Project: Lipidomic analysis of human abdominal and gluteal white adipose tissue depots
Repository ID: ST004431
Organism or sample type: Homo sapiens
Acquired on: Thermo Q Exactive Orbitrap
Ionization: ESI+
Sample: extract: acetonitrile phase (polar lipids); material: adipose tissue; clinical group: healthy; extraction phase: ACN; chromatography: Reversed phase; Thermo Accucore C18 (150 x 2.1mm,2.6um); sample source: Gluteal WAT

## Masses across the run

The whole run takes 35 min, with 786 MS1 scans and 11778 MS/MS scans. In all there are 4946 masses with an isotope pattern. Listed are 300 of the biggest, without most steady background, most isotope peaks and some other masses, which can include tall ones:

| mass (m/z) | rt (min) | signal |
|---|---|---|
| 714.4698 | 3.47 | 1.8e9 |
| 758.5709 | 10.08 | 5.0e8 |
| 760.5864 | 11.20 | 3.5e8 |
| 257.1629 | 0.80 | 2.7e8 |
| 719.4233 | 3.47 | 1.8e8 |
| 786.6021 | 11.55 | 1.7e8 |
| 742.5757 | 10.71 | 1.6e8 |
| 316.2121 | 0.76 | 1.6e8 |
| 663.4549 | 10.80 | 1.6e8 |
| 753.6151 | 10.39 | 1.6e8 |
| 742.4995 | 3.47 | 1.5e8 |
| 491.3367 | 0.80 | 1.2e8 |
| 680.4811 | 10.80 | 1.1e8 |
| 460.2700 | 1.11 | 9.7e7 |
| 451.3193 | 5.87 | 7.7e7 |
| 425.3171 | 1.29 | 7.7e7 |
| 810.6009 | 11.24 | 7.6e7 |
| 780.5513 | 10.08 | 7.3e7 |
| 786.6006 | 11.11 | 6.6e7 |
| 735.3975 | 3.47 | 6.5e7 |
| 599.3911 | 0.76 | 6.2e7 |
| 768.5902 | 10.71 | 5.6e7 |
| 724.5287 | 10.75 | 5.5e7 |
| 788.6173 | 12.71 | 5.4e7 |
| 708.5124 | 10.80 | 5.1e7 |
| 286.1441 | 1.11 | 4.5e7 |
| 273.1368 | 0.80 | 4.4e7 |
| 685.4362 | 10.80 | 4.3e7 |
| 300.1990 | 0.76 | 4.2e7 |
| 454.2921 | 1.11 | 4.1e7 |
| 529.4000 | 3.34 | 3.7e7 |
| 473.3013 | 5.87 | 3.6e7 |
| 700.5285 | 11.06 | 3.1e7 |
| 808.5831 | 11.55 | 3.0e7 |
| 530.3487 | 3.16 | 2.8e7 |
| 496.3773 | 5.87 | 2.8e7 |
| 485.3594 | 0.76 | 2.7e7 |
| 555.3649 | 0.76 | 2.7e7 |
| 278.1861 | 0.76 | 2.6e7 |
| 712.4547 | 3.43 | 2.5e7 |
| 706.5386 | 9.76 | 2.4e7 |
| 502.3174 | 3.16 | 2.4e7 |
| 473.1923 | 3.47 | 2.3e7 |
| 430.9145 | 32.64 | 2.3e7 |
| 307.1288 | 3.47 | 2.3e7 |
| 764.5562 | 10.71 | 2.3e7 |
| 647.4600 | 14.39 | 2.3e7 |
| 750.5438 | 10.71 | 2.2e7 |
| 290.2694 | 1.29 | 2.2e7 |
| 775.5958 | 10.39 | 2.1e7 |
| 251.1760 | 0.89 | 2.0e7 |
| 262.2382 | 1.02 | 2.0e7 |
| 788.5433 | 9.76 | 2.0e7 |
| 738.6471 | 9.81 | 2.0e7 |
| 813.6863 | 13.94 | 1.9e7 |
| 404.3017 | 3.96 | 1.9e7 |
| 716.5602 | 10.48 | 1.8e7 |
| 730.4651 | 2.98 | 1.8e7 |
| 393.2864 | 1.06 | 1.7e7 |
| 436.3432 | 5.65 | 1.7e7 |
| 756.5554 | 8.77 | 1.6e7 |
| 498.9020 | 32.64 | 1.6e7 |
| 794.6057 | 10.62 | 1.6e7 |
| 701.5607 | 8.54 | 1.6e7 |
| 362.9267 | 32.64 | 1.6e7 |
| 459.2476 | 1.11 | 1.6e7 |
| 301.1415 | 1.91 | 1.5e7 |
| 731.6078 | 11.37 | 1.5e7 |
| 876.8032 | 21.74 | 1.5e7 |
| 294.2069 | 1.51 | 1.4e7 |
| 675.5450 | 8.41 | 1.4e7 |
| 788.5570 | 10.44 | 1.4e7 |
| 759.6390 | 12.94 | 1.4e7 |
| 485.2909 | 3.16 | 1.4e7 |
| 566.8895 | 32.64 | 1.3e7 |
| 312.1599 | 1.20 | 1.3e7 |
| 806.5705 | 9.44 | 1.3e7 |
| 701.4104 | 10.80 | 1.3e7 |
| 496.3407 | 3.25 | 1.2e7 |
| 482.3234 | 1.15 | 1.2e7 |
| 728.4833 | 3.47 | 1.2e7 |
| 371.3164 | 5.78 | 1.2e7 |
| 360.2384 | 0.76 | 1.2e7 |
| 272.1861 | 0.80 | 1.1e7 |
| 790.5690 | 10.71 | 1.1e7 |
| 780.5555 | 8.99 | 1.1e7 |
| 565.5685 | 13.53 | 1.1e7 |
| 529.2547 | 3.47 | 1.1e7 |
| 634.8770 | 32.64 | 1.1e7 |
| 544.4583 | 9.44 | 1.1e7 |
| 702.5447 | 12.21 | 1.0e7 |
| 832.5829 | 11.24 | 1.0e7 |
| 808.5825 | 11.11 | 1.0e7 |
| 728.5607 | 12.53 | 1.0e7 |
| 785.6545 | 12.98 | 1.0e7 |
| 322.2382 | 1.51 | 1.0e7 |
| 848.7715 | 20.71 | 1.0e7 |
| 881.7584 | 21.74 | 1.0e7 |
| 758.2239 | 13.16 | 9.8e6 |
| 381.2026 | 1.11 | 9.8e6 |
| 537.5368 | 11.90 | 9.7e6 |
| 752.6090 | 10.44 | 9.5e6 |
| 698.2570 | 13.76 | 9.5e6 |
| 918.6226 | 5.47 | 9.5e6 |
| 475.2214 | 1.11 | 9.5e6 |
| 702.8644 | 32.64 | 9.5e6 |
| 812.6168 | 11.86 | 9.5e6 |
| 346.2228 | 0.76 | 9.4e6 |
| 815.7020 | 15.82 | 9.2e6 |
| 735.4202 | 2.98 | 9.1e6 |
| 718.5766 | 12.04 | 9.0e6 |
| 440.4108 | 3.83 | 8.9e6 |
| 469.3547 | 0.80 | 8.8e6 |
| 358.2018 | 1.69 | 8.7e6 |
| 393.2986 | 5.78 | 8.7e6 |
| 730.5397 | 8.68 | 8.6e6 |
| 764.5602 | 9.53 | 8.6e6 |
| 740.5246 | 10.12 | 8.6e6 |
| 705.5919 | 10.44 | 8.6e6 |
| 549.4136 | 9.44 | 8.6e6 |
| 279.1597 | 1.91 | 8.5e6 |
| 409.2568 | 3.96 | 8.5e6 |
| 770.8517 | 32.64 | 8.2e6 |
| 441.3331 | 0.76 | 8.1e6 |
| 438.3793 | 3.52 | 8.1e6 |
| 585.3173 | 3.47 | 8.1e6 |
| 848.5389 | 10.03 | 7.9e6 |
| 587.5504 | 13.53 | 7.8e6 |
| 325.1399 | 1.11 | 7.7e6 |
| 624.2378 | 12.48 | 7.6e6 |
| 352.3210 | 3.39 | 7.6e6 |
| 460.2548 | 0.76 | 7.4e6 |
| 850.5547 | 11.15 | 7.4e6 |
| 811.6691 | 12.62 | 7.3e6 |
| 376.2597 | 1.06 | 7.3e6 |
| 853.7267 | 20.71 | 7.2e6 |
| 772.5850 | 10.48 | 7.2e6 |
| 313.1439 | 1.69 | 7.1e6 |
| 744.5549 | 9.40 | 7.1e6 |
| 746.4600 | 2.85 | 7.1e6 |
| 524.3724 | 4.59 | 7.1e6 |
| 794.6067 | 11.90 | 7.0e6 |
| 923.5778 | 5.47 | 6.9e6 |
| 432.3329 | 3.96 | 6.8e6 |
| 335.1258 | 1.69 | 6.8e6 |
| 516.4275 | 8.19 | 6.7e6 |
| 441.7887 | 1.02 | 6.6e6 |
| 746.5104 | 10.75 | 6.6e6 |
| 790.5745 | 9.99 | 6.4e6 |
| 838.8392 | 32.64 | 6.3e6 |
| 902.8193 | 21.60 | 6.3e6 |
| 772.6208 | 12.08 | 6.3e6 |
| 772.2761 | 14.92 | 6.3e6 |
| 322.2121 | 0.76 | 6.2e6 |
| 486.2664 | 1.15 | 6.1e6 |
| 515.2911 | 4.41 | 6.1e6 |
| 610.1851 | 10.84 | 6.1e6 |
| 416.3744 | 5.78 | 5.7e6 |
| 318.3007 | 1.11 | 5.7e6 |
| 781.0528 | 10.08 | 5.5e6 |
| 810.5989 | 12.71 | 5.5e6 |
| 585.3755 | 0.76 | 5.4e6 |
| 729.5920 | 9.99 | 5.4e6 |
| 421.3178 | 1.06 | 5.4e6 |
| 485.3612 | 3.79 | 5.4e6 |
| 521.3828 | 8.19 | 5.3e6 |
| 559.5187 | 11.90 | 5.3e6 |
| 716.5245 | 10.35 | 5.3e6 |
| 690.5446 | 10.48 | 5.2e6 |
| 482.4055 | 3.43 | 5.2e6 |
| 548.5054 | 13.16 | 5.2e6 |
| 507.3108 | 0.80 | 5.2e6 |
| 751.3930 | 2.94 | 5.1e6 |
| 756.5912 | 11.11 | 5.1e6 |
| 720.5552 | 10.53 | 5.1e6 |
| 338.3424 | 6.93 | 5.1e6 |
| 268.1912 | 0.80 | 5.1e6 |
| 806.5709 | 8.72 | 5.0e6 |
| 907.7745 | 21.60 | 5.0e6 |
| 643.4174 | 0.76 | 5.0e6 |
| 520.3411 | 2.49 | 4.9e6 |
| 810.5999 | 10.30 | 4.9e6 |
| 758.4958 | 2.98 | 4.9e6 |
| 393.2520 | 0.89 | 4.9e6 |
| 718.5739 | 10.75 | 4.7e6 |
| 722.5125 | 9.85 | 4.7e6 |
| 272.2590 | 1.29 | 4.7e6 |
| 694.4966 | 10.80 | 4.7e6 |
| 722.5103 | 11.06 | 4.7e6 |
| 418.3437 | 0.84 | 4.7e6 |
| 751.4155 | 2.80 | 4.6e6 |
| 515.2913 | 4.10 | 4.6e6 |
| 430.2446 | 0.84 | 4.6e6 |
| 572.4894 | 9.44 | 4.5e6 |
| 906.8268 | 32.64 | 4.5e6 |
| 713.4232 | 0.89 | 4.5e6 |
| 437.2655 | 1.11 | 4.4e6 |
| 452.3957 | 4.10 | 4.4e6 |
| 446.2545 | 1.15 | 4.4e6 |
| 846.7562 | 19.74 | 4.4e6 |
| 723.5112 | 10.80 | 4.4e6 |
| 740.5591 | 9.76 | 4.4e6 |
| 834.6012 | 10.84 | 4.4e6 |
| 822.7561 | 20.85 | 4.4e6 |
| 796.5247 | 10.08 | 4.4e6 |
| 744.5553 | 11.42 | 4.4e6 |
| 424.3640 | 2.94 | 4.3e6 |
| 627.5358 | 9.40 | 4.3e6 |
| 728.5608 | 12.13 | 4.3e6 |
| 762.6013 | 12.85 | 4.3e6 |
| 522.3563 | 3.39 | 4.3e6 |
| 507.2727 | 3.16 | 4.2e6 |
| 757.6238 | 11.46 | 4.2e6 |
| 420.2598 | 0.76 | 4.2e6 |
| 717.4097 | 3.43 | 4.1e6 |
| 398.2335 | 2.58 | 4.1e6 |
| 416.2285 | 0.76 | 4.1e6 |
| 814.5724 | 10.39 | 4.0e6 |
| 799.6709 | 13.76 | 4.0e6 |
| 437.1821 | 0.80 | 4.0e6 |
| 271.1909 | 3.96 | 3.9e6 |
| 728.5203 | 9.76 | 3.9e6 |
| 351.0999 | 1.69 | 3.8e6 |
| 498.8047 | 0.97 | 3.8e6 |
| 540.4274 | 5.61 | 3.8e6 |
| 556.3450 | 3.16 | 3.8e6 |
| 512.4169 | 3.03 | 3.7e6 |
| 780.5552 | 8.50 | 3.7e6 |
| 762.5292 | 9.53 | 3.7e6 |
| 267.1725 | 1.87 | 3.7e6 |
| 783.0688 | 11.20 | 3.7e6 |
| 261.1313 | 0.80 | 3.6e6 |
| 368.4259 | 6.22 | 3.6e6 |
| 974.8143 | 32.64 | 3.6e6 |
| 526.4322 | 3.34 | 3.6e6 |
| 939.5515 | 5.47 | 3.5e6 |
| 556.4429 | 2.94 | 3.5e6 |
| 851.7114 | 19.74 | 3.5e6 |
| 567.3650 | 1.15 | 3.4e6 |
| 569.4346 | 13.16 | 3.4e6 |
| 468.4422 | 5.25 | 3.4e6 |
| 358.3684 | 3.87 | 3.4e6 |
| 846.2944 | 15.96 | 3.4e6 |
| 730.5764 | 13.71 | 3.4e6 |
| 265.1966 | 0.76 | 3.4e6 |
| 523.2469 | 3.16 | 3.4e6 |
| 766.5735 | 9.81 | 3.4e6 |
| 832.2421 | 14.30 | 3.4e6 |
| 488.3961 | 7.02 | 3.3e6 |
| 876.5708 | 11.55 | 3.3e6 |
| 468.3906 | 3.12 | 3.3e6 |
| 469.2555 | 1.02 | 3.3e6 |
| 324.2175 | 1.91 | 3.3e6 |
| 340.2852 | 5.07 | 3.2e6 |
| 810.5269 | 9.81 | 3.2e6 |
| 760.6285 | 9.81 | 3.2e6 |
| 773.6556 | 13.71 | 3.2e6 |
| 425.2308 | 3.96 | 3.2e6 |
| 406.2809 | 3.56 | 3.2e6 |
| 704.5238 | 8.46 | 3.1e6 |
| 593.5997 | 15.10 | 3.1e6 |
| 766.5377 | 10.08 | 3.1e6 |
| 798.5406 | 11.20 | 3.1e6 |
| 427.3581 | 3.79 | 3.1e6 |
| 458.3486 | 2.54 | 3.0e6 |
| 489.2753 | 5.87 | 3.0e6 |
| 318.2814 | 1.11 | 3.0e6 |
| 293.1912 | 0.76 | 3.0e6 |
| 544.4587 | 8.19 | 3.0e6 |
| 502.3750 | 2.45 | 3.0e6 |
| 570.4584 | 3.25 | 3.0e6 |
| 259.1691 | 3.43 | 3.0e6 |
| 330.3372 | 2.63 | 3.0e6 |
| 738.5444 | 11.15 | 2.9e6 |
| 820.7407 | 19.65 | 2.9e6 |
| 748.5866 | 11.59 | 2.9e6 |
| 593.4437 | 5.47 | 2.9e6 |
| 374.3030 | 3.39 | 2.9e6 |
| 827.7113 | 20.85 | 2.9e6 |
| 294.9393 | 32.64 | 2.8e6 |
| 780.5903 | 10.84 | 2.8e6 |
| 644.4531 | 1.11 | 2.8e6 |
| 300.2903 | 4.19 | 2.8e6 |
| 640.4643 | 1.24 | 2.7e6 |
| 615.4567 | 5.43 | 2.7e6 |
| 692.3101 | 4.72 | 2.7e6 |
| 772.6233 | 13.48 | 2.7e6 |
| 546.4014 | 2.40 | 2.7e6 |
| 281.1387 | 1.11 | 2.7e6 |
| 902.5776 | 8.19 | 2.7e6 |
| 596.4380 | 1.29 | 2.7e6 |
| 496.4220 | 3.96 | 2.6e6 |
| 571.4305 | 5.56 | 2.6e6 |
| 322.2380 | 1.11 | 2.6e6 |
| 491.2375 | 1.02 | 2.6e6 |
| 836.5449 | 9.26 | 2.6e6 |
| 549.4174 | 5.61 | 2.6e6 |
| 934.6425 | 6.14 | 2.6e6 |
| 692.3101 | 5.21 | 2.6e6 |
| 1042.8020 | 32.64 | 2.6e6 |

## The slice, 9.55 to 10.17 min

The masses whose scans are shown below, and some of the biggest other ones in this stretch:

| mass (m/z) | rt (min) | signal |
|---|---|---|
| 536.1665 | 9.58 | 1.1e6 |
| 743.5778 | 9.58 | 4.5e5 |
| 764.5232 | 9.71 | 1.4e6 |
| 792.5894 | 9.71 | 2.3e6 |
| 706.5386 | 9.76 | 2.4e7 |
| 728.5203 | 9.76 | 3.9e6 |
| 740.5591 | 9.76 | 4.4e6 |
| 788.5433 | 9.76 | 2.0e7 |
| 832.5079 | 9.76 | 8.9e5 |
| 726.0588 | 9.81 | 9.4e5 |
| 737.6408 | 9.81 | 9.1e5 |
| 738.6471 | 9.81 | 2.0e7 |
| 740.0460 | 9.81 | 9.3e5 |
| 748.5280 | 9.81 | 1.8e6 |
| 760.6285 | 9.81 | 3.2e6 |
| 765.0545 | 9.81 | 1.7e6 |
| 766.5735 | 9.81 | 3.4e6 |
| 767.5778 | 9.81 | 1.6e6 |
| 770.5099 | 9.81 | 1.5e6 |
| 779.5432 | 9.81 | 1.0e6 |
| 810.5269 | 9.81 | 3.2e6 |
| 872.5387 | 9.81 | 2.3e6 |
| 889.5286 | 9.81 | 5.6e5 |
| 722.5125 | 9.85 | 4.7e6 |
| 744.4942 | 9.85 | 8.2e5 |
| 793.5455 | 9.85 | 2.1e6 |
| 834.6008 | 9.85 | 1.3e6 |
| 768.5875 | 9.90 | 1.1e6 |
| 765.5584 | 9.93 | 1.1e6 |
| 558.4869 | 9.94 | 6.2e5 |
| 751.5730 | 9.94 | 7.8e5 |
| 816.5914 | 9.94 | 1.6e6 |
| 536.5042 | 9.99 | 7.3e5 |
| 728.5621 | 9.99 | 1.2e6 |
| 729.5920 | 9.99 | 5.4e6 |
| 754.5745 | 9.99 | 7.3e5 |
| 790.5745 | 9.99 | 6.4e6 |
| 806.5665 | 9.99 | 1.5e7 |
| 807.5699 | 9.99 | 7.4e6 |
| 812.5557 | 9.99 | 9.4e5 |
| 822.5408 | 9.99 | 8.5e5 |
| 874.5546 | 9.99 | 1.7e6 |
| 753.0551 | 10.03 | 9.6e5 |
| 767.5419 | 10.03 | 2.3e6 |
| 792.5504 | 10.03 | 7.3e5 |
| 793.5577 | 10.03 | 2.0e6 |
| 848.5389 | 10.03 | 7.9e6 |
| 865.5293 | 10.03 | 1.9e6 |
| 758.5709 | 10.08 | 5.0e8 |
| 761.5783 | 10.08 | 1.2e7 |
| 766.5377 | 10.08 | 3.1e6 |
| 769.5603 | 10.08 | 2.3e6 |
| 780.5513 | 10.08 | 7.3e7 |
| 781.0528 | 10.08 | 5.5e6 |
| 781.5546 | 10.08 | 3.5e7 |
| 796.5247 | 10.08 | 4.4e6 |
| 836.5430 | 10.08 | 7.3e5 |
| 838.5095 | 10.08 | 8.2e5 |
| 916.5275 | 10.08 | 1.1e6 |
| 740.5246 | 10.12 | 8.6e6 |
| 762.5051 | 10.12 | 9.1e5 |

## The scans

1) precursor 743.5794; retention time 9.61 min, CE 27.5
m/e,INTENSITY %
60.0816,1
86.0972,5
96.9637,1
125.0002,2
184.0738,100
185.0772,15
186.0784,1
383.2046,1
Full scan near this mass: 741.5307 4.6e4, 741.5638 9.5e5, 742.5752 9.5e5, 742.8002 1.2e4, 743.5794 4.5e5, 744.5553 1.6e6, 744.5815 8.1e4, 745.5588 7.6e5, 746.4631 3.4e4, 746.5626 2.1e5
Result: Probably PC O-34:3, C42H80NO7P, as [M+H]+. The selected precursor is its M+1 isotope peak. (p = 0.82)

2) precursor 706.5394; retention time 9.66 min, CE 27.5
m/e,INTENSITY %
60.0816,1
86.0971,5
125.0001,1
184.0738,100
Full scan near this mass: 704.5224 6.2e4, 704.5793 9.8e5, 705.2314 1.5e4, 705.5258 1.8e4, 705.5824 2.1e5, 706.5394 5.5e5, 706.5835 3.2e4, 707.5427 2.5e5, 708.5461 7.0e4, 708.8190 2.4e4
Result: Lipid PC 30:0 (C38H76NO8P, [M+H]+); chains and positions are not fixed. (p = 0.93).
Peak assignments: 86.0971 C5H12N+ | 184.0738 C5H15NO4P+

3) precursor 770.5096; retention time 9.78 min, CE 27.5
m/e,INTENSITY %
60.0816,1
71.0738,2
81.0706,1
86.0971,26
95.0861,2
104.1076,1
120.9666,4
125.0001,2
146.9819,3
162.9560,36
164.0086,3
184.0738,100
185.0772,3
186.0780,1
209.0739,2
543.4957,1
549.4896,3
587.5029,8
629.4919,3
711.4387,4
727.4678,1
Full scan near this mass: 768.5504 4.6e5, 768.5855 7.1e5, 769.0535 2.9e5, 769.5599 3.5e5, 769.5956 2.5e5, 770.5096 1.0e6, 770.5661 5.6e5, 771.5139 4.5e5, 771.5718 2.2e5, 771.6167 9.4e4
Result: Best ion formula, uncertain: C43H74NNaO7P+. This ion alone may not settle the call. (p = 0.81).
Peak assignments: 86.0971 C5H12N+ | 587.5029 C36H68NaO4+ (loss of C7H6NO3P)

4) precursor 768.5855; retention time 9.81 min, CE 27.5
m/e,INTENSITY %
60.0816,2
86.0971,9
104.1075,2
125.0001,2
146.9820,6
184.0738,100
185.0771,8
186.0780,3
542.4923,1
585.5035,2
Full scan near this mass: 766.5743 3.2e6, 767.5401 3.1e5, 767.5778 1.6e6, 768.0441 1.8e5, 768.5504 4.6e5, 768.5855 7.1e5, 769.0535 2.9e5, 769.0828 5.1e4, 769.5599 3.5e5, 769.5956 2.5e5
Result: Best ion formula, uncertain: C44H81NO7P+. The selected precursor is its M+2 isotope peak. (p = 0.79) The spectrum may be mixed.

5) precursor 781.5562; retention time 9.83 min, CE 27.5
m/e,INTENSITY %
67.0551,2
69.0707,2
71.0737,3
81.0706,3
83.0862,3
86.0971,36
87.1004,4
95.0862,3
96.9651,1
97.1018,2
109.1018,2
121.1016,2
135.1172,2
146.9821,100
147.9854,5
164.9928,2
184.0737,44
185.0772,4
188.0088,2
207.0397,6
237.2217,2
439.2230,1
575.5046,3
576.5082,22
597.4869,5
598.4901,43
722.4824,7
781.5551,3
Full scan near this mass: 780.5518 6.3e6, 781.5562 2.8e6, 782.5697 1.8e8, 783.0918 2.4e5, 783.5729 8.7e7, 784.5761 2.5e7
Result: Probably PC 34:2, C42H80NO8P, as [M+Na]+. The selected precursor is its M+1 isotope peak. (p = 0.78)

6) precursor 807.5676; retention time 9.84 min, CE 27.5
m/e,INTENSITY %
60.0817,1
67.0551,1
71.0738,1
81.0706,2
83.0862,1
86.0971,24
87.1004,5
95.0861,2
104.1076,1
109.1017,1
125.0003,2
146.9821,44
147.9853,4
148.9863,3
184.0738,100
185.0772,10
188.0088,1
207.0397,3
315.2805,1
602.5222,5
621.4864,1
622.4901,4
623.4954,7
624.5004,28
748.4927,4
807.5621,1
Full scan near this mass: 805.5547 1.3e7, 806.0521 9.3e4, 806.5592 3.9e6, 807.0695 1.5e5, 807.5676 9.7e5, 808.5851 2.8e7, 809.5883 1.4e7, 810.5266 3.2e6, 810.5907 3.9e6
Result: Best ion formula, uncertain: C45H80N2O8P+. This ion alone may not settle the call. (p = 0.76).
Peak assignments: 86.0971 C5H12N+ | 184.0738 C5H15NO4P+ | 624.5004 C40H66NO4+ (loss of C5H14NO4P) | 807.5621 C45H80N2O8P+ (precursor)

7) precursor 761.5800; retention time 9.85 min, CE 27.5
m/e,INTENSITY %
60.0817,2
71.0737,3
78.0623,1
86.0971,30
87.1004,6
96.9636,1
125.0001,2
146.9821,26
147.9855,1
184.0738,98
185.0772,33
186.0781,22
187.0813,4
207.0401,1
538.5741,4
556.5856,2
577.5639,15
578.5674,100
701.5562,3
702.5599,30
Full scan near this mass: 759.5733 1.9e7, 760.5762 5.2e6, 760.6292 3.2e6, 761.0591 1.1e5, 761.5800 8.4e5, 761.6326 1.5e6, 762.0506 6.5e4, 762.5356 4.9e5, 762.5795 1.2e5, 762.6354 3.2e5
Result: Best ion formula, uncertain: C41H82N2O8P+. The spectrum may be mixed.
Peak assignments: 86.0971 C5H12N+ | 184.0738 C5H15NO4P+

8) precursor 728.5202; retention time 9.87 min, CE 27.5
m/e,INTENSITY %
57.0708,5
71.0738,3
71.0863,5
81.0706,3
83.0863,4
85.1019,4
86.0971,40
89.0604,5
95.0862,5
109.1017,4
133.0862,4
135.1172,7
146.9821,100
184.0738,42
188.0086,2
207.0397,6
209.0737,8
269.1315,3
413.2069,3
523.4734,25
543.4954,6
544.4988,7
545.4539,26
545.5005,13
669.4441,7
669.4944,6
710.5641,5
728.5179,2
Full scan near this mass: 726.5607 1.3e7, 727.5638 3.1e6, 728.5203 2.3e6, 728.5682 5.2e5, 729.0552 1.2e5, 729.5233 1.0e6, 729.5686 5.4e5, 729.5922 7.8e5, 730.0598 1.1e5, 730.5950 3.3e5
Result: This mass peaks at the same time as that of scan 2, and together they fit one molecule, C38H76NO8P, as [M+H]+ there and [M+Na]+ here. The ion is then C38H76NNaO8P+.
Peak assignments: 57.0708 C4H9+ | 71.0863 C5H11+ | 86.0971 C5H12N+ | 95.0862 C7H11+ | 109.1017 C8H13+ | 135.1172 C10H15+ | 146.9821 C2H5NaO4P+ | 207.0397 C5H13NaO5P+ | 523.4734 C33H63O4+ | 545.4539 C33H62NaO4+ (loss of C5H14NO4P) | 728.5179 C38H76NNaO8P+ (precursor)

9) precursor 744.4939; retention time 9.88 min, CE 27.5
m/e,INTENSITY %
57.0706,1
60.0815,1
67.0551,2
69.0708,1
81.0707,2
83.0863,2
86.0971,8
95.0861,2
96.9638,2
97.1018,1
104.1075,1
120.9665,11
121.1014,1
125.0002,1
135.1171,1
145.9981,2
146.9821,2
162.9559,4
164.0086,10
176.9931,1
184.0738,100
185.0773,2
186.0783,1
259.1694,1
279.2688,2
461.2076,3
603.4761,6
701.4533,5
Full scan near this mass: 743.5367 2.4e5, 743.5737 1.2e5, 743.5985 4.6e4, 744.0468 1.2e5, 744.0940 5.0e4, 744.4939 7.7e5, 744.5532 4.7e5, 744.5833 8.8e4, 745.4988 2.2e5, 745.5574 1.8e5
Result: Best ion formula, uncertain: C41H72NNaO7P+. (p = 0.54).
Peak assignments: 86.0971 C5H12N+ | 164.0086 C2H8NNaO4P+ | 603.4761 C39H64NaO3+ (loss of C2H8NO4P) | 701.4533 C39H67NaO7P+ (loss of C2H5N)

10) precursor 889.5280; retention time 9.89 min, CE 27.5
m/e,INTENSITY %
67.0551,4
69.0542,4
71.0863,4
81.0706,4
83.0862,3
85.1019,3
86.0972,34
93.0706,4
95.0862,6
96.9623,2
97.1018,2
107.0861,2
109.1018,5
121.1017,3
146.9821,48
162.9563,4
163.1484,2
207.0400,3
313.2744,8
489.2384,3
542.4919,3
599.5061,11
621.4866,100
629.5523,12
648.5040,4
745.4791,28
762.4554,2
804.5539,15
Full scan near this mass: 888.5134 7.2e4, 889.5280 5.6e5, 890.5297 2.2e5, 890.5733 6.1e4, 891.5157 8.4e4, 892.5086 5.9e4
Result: By mass alone: 95.0862 C7H11+, 86.0972 C5H12N+.

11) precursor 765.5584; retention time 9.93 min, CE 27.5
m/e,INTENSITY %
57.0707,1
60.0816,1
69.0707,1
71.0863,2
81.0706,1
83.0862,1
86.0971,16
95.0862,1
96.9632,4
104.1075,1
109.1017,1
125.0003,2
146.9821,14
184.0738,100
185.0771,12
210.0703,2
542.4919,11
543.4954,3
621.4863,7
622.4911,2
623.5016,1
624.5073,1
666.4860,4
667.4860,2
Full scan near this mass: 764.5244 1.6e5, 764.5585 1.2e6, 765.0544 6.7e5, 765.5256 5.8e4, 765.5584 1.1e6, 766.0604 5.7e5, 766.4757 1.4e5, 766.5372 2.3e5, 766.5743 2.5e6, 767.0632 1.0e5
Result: A weak lead: PE O-38:7, C43H74NO7P, [M+NH4]+. This ion alone may not settle the call. (p = 0.53).
Peak assignments: 86.0971 C5H12N+ | 184.0738 C5H15NO4P+

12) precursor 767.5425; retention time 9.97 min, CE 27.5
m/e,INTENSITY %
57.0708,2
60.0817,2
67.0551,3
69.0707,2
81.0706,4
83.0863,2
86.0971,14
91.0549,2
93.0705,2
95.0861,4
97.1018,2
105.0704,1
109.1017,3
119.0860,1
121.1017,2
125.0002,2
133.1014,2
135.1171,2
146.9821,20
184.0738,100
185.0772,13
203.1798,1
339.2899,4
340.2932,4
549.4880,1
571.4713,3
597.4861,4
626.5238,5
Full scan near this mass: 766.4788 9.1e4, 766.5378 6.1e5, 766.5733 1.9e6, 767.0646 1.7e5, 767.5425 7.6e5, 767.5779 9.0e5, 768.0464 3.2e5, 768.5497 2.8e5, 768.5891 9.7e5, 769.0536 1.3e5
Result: Probably PE 38:5, C43H76NO8P, as [M+H]+. The selected precursor is its M+1 isotope peak. (p = 0.86) The spectrum may be mixed.

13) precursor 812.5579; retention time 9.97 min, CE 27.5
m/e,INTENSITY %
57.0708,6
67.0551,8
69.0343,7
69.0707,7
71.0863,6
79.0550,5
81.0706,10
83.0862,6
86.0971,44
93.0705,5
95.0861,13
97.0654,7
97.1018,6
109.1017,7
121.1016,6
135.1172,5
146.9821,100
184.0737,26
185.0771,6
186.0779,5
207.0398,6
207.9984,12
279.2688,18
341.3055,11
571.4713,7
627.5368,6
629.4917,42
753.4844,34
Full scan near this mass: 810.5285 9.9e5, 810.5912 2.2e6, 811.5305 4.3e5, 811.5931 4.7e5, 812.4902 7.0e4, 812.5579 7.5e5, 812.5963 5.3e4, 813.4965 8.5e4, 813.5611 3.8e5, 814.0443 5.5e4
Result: Probably PC O-38:7, C46H80NO7P, as [M+Na]+. This ion alone may not settle the call. (p = 0.88).
Peak assignments: 57.0708 C4H9+ | 67.0551 C5H7+ | 69.0343 C4H5O+ | 69.0707 C5H9+ | 71.0863 C5H11+ | 79.0550 C6H7+ | 81.0706 C6H9+ | 83.0862 C6H11+ | 86.0971 C5H12N+ | 93.0705 C7H9+ | 95.0861 C7H11+ | 97.0654 C6H9O+ | 97.1018 C7H13+ | 109.1017 C8H13+ | 121.1016 C9H13+ | 135.1172 C10H15+ | 146.9821 C2H5NaO4P+ | 207.0398 C5H13NaO5P+ | 207.9984 C3H8NNaO6P+ | 279.2688 C19H35O+ | 341.3055 C21H41O3+ | 571.4713 C35H64NaO4+ | 627.5368 C41H71O4+ (loss of C5H9NNaO3P) | 753.4844 C43H71NaO7P+ (loss of C3H9N)

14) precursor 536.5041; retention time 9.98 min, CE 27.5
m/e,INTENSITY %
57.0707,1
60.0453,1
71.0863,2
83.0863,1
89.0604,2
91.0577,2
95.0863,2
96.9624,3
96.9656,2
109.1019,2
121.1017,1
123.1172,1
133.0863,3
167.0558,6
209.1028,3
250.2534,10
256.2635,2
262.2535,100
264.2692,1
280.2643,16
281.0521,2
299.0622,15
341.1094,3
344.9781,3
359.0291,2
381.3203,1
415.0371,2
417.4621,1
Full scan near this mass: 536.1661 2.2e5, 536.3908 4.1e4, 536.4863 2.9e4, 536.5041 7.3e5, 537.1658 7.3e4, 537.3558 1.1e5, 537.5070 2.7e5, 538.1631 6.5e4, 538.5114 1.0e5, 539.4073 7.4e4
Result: A weak lead: Cer 34:2;O2, C34H65NO3, [M+H]+. (p = 0.50).
Peak assignments: 250.2534 C17H32N+ | 262.2535 C18H32N+ | 280.2643 C18H34NO+

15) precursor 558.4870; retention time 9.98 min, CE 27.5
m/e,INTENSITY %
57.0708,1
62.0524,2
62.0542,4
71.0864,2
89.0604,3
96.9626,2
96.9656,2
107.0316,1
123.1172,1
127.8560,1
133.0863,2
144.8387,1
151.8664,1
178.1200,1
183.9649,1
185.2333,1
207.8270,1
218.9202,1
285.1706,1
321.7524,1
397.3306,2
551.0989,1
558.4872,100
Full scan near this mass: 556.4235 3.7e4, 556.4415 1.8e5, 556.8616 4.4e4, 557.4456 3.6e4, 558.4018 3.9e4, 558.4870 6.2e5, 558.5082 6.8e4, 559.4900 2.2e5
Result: Appears at about the same time as scan 14, and together they fit one molecule, C34H65NO3, as [M+H]+ there and [M+Na]+ here. That would make the ion C34H65NNaO3+.

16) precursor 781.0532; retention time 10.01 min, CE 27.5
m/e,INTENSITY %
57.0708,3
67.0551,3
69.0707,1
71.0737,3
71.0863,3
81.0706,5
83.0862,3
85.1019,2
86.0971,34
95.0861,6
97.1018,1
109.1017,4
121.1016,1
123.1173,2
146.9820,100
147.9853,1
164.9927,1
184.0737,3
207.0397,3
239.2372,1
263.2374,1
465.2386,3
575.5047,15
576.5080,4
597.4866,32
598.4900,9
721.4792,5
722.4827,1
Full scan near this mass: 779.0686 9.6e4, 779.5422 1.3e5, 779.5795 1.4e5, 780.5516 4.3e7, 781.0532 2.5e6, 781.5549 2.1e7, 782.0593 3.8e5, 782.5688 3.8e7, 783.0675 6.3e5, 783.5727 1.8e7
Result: By mass alone: 95.0861 C7H11+, 86.0971 C5H12N+, 81.0706 C6H9+.

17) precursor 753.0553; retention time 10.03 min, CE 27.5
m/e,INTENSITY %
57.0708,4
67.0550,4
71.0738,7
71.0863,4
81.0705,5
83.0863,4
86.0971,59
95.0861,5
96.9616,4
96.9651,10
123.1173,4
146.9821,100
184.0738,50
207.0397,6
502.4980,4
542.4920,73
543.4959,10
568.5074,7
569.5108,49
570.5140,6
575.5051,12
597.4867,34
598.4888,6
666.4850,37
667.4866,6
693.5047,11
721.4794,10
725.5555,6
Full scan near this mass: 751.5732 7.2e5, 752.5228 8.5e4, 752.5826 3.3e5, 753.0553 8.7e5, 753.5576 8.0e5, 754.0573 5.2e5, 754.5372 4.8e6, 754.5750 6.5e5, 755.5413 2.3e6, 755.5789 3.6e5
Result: Likely multiply charged ion. This ion alone may not settle the call. (p = 0.90)

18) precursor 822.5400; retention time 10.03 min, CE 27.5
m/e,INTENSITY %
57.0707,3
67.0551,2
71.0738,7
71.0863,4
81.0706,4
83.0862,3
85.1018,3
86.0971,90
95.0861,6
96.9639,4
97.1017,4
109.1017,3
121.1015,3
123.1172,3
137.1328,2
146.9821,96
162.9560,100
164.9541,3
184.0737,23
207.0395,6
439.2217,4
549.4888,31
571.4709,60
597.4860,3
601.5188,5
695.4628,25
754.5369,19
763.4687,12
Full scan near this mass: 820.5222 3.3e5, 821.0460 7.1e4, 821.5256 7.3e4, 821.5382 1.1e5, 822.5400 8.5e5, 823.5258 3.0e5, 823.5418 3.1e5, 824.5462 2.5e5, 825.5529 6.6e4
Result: Losses from the precursor: C3H9N to 763.4687. By mass alone: 95.0861 C7H11+, 86.0971 C5H12N+.

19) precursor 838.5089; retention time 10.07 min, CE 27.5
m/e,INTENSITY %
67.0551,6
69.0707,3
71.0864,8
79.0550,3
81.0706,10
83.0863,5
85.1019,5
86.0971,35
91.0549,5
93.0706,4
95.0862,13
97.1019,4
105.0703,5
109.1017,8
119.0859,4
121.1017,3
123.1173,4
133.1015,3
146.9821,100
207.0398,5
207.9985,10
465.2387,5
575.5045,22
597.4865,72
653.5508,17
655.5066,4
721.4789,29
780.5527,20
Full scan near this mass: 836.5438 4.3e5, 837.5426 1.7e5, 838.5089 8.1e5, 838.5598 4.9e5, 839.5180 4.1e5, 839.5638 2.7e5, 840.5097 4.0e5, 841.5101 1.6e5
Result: By mass alone: 109.1017 C8H13+, 95.0862 C7H11+, 91.0549 C7H7+, 86.0971 C5H12N+, 83.0863 C6H11+, 81.0706 C6H9+.

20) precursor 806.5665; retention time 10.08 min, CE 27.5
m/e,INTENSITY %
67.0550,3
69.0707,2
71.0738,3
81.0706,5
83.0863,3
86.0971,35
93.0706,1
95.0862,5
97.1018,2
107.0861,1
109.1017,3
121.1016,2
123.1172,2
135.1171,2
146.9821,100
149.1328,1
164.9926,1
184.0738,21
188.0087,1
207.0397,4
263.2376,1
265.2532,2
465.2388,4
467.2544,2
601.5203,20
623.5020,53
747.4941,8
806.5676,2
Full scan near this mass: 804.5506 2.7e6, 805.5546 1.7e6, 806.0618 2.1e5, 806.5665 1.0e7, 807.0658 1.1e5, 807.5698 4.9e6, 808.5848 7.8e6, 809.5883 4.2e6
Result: Best ion formula, uncertain: C44H82NNaO8P+. (p = 0.88). Class: Glycerophospholipids.
Peak assignments: 81.0706 C6H9+ | 86.0971 C5H12N+ | 95.0862 C7H11+ | 146.9821 C2H5NaO4P+ | 465.2388 C23H39NaO6P+ | 747.4941 C41H73NaO8P+ (loss of C3H9N) | 806.5676 C44H82NNaO8P+ (precursor)

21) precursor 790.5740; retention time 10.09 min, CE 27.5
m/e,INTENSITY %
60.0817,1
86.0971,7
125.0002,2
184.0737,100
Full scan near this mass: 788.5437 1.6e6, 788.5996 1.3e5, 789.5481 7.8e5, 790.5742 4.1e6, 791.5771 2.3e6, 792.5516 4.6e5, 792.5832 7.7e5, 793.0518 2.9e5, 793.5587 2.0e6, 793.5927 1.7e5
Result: Comes out with scan 13, and together they fit one molecule, C46H80NO7P, as [M+Na]+ there and [M+H]+ here. Lipid PC O-38:7 (C46H80NO7P, [M+H]+); chains and positions are not fixed. (p = 0.92).
Peak assignments: 86.0971 C5H12N+ | 184.0737 C5H15NO4P+

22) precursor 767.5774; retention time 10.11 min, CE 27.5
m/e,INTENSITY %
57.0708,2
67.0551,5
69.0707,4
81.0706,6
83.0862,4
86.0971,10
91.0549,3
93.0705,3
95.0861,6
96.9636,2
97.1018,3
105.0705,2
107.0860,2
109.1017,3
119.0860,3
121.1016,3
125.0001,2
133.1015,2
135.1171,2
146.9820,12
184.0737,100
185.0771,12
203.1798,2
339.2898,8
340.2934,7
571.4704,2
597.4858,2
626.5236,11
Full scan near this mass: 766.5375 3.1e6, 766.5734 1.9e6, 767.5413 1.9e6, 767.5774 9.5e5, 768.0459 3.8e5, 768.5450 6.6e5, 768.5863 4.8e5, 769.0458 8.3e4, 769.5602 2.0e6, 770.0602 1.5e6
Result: Composition C44H81NO7P+; not identified further. (p = 0.97) Class: Glycerophospholipids. The selected precursor is its M+1 isotope peak. The spectrum may be mixed.

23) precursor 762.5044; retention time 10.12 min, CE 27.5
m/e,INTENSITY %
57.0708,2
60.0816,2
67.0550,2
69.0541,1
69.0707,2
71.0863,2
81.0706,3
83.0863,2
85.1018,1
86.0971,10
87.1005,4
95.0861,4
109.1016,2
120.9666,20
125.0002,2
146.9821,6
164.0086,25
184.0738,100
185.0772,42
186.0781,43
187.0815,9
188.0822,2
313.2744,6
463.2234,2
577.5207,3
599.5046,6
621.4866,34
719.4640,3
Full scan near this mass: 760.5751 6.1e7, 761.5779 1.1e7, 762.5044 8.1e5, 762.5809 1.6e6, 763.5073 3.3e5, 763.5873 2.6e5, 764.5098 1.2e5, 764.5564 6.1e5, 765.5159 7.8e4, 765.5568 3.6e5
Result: Best ion formula, uncertain: C41H74NNaO8P+. (p = 0.74) The spectrum may be mixed.
Peak assignments: 86.0971 C5H12N+ | 146.9821 C2H5NaO4P+ | 164.0086 C2H8NNaO4P+ | 313.2744 C19H37O3+ | 621.4866 C39H66NaO4+ (loss of C2H8NO4P)

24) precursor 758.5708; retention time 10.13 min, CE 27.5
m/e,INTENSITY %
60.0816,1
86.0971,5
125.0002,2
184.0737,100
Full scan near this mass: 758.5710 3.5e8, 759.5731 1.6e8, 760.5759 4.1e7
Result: Lipid PC 34:2 (C42H80NO8P, [M+H]+); chains and positions are not fixed. (p = 0.99).
Peak assignments: 86.0971 C5H12N+ | 184.0737 C5H15NO4P+

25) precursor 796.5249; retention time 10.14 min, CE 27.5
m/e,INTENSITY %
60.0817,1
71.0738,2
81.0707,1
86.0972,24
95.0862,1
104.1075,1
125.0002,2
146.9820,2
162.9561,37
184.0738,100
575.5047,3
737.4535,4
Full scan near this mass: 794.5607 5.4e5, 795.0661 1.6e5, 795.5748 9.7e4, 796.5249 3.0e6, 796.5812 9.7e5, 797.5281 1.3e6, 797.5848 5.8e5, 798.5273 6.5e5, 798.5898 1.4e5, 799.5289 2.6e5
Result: Comes out with scan 24, and the two masses fit one molecule, C42H80NO8P, as [M+H]+ there and [M+K]+ here. Probably PC 34:2, C42H80NO8P, as [M+K]+. This ion alone may not settle the call. (p = 0.89).
Peak assignments: 86.0972 C5H12N+ | 162.9561 C2H5KO4P+ | 737.4535 C39H71KO8P+ (loss of C3H9N)

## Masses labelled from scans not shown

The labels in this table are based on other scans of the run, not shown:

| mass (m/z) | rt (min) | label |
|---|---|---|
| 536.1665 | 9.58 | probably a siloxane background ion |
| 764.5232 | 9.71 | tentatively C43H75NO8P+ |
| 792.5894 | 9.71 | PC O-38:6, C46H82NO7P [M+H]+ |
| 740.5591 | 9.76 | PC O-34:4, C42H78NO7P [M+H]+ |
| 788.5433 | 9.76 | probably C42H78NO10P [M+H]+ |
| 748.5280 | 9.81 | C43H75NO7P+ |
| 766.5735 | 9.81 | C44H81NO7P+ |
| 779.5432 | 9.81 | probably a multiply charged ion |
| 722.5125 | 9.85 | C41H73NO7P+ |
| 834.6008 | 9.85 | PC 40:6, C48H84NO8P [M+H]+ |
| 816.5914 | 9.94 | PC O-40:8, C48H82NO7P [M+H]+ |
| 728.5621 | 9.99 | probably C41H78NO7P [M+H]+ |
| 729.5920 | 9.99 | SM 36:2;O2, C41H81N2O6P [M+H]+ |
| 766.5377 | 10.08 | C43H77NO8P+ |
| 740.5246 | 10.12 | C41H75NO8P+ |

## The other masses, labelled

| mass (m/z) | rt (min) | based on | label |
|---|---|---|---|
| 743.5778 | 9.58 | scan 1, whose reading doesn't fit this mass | unknown |
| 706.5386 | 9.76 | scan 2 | PC 30:0, C38H76NO8P [M+H]+ |
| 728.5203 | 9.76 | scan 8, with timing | probably [M+Na]+ of the molecule that gives 706.5386 (PC 30:0) |
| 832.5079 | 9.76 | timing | probably [M+2Na-H]+ of the molecule that gives 788.5433 (C42H78NO10P) |
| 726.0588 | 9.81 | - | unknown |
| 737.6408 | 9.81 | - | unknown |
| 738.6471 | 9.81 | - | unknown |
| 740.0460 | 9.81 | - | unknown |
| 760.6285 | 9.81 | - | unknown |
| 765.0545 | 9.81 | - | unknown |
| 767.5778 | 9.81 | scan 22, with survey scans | probably an isotope peak of 766.5735 |
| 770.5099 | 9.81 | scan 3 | tentatively C43H74NNaO7P+ |
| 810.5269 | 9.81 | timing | probably [M+Na]+ of the molecule that gives 788.5433 (C42H78NO10P) |
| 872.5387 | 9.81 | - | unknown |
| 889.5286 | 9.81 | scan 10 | unknown |
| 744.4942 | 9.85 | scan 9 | tentatively C41H72NNaO7P+ |
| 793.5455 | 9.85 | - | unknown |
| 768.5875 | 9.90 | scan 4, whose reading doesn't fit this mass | unknown |
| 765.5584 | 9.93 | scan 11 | tentatively PE O-38:7, C43H74NO7P [M+NH4]+ |
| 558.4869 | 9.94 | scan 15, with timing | probably [M+Na]+ of the molecule that gives 536.5042 (tentatively Cer 34:2;O2) |
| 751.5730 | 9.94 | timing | probably [M+Na]+ of the molecule that gives 729.5920 (SM 36:2;O2) |
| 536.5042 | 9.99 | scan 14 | tentatively Cer 34:2;O2, C34H65NO3 [M+H]+ |
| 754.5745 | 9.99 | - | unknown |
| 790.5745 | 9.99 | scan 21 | PC O-38:7, C46H80NO7P [M+H]+ |
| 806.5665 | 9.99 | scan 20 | tentatively C44H82NNaO8P+ |
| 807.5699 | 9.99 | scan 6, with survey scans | probably an isotope peak of 806.5665, and not the ion that its scan alone suggests |
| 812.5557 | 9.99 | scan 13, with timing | probably [M+Na]+ of the molecule that gives 790.5745 (PC O-38:7) |
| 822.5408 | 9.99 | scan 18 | unknown |
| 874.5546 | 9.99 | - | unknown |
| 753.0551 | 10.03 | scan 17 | probably a multiply charged ion |
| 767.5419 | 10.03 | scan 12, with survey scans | probably an isotope peak of 766.5377 |
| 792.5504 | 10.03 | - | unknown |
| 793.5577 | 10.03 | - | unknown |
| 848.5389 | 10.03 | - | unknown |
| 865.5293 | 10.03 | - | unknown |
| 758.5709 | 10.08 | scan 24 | PC 34:2, C42H80NO8P [M+H]+ |
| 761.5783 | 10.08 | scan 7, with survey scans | probably an isotope peak of 758.5709, and not the ion that its scan alone suggests |
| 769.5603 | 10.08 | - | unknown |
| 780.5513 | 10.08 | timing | probably [M+Na]+ of the molecule that gives 758.5709 (PC 34:2) |
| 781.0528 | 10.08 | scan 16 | unknown |
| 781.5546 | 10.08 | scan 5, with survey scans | probably an isotope peak of 780.5513 |
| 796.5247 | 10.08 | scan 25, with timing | probably [M+K]+ of the molecule that gives 758.5709 (PC 34:2) |
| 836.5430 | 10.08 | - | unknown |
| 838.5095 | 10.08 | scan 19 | unknown |
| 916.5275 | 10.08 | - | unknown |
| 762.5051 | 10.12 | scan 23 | tentatively C41H74NNaO8P+ (the spectrum may be mixed) |

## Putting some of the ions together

- At 9.76 min, 2 masses probably come from one molecule, PC 30:0 (C38H76NO8P): 706.5386 [M+H]+ and 728.5203 [M+Na]+.
- At 9.76 min, 3 masses probably come from one molecule, C42H78NO10P: 788.5433 [M+H]+, 810.5269 [M+Na]+ and 832.5079 [M+2Na-H]+.
- At 9.99 min, 2 masses probably come from one molecule, PC O-38:7 (C46H80NO7P): 790.5745 [M+H]+ and 812.5557 [M+Na]+.
- At 9.99 min, 2 masses probably come from one molecule, SM 36:2;O2 (C41H81N2O6P): 729.5920 [M+H]+ and 751.5730 [M+Na]+.
- At 9.99 min, 2 masses probably come from one molecule, tentatively Cer 34:2;O2 (C34H65NO3): 536.5042 [M+H]+ and 558.4869 [M+Na]+.
- At 10.08 min, 3 masses probably come from one molecule, PC 34:2 (C42H80NO8P): 758.5709 [M+H]+, 780.5513 [M+Na]+ and 796.5247 [M+K]+.